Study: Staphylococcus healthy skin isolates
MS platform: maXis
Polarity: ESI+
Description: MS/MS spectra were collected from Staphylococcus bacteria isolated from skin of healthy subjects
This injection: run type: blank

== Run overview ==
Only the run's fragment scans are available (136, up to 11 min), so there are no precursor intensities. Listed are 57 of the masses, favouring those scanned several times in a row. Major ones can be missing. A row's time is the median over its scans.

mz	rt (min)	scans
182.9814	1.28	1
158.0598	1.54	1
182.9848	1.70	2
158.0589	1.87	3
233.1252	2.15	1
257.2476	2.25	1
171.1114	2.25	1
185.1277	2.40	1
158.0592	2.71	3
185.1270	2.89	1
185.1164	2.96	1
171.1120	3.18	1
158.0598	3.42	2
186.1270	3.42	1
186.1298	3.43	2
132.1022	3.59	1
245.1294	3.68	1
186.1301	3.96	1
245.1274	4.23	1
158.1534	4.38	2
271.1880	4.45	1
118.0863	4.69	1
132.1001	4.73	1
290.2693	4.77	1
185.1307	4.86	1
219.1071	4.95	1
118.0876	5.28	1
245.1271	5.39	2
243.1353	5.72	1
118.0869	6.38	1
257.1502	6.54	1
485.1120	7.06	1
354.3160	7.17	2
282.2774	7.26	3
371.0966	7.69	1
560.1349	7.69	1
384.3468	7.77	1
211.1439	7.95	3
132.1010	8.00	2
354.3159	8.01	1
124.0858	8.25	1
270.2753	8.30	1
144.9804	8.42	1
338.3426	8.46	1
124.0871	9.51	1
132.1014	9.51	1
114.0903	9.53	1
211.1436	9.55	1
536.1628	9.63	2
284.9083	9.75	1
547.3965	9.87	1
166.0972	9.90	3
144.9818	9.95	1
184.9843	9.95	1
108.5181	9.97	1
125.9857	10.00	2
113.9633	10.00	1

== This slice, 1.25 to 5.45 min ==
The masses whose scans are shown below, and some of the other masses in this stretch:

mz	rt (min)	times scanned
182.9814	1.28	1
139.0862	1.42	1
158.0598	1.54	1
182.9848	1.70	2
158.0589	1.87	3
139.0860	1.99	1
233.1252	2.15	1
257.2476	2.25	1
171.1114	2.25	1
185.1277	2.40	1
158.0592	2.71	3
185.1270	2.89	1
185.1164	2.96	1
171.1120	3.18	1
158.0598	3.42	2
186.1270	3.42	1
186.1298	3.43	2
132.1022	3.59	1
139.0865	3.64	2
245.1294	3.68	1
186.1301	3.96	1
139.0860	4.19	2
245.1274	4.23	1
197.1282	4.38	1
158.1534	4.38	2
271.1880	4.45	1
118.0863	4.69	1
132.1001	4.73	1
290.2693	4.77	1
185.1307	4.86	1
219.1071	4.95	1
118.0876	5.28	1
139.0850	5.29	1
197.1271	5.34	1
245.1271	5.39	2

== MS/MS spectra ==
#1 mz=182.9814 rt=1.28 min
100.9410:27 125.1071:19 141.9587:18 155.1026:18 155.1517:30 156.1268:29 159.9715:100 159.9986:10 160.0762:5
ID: Likely inorganic or metal-containing ion. A better scan would help confirm this. (p = 0.53)

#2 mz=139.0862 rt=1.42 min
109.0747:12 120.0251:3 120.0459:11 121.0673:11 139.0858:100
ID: Ion C7H11N2O+, likely [M+H]+ of C7H10N2O; structure open.

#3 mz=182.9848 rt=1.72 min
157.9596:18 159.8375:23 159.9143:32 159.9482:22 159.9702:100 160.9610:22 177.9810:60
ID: Tentative composition C9H4NaOS+. A better scan would help confirm this. Some main peaks are unassigned, so the spectrum may be mixed.

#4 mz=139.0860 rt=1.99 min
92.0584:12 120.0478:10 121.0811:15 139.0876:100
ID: Tentative composition C7H11N2O+.

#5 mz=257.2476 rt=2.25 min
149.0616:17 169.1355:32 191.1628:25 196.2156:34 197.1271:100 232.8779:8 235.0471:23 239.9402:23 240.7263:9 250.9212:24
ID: Tentative composition C16H33O2+. A better scan would help confirm this. Some main peaks are unassigned, so the spectrum may be mixed.

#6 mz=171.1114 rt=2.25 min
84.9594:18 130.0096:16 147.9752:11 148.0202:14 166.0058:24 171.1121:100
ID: Tentative composition C8H15N2O2+.

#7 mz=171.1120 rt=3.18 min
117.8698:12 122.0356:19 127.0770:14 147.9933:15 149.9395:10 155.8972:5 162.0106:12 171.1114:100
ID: Tentative composition C8H15N2O2+.

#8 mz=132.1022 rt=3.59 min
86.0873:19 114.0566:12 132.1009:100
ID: Tentative composition C6H14NO2+. A better scan would help confirm this.

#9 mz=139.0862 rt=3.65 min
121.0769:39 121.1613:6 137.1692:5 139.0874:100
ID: Ion C7H11N2O+, likely [M+H]+ of C7H10N2O; structure open. (p = 0.92).
Annotated peaks: 121.0769 = C7H9N2+ (H2O lost) | 139.0874 = precursor
Ranked candidates for C7H10N2O [M+H]+: 2-hydroxy-1-methyl-3,4-dihydro-2H-pyridine-5-carbonitrile, CN1C=C(C#N)CCC1O: 15% | (5-cyclopropyl-1H-imidazol-2-yl)methanol, OCc1ncc(C2CC2)[nH]1: 5% | 6-methyl-6,7-dihydro-5H-pyrrolo[1,2-a]imidazol-7-ol, CC1Cn2ccnc2C1O: 4% | not listed: 76%

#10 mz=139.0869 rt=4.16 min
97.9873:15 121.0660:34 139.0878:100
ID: Tentative composition C7H11N2O+. A better scan would help confirm this.

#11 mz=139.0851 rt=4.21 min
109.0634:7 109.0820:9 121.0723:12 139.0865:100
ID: Ion formula C7H11N2O+; adduct and structure open. A better scan would help confirm this.

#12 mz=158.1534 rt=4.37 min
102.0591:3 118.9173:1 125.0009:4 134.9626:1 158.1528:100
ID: Tentative composition C9H20NO+.

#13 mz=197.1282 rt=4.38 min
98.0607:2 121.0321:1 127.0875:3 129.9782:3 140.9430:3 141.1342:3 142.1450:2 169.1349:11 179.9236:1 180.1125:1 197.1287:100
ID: Tentative composition C10H17N2O2+. (p = 0.51).
Annotated peaks: 98.0607 = C5H8NO+ (C5H9NO lost) | 127.0875 = C6H11N2O+ (C4H6O lost) | 169.1349 = C9H17N2O+ (CO lost) | 197.1287 = precursor
Ranked candidates for C10H16N2O2 [M+H]+: CCCC1NC(=O)C2CCCN2C1=O: 11% | not listed: 89%

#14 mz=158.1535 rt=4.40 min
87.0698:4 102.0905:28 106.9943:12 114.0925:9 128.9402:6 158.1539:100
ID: Ion C9H20NO+, likely [M+H]+ of C9H19NO; structure open. (p = 0.91).
Annotated peaks: 102.0905 = C5H12NO+ (C4H8 lost) | 114.0925 = C6H12NO+ (C3H8 lost) | 158.1539 = precursor

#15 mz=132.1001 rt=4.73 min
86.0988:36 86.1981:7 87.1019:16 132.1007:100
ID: Tentative composition C6H14NO2+. A better scan would help confirm this.

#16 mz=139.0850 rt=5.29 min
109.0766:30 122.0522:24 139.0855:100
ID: Ion C7H11N2O+, likely [M+H]+ of C7H10N2O; structure open. A better scan would help confirm this. (p = 0.81).
Annotated peaks: 109.0766 = C6H9N2+ (CH2O lost) | 139.0855 = precursor
Ranked candidates for C7H10N2O [M+H]+: (5-ethenyl-1-methylimidazol-2-yl)methanol, C=Cc1cnc(CO)n1C: 11% | (3-amino-2-methyl-4-pyridinyl)methanol, Cc1nccc(CO)c1N: 6% | 3-(2-methyl-1H-imidazol-5-yl)prop-2-en-1-ol, Cc1ncc(C=CCO)[nH]1: 5% | [2-(methylamino)-3-pyridinyl]methanol, CNc1ncccc1CO: 3% | not listed: 75%

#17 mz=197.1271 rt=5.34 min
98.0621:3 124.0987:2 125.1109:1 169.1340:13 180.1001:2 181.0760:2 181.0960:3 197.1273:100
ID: Tentative composition C10H17N2O2+. (p = 0.52).
Annotated peaks: 169.1340 = C9H17N2O+ (CO lost) | 180.1001 = C10H14NO2+ (NH3 lost) | 181.0960 = C9H13N2O2+ (CH4 lost) | 197.1273 = precursor

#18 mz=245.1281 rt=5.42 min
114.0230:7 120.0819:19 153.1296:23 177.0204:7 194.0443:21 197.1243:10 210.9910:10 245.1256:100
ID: Tentative composition C14H17N2O2+. A better scan would help confirm this.

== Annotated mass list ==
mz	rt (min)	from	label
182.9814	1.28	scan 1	probably an inorganic or metal-containing ion
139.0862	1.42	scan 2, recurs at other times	probably C7H10N2O [M+H]+ (perhaps background, or a peak's tail)
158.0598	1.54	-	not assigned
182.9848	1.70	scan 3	tentatively C9H4NaOS+ (the spectrum may be mixed)
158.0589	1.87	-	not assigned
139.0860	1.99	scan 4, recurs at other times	tentatively C7H11N2O+ (perhaps background, or a peak's tail)
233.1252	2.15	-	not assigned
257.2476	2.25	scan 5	tentatively C16H33O2+ (the spectrum may be mixed)
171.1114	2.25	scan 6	tentatively C8H15N2O2+
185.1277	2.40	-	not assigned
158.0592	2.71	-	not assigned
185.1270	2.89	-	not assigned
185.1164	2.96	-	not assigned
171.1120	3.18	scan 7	tentatively C8H15N2O2+
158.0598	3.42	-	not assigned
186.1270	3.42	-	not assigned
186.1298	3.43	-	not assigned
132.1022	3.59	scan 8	tentatively C6H14NO2+
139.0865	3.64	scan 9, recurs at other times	probably C7H10N2O [M+H]+ (perhaps background, or a peak's tail)
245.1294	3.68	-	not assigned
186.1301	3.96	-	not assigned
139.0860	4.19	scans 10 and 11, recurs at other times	tentatively C7H11N2O+ (perhaps background, or a peak's tail)
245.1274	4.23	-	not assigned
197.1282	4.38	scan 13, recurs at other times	tentatively C10H17N2O2+ (perhaps background, or a peak's tail)
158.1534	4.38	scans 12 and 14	probably C9H19NO [M+H]+
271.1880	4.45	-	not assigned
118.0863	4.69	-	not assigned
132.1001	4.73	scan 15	tentatively C6H14NO2+
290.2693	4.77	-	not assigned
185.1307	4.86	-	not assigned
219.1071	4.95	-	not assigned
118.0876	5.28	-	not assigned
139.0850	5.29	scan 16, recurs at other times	probably C7H10N2O [M+H]+ (perhaps background, or a peak's tail)
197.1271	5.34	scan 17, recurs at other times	tentatively C10H17N2O2+ (perhaps background, or a peak's tail)
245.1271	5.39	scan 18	tentatively C14H17N2O2+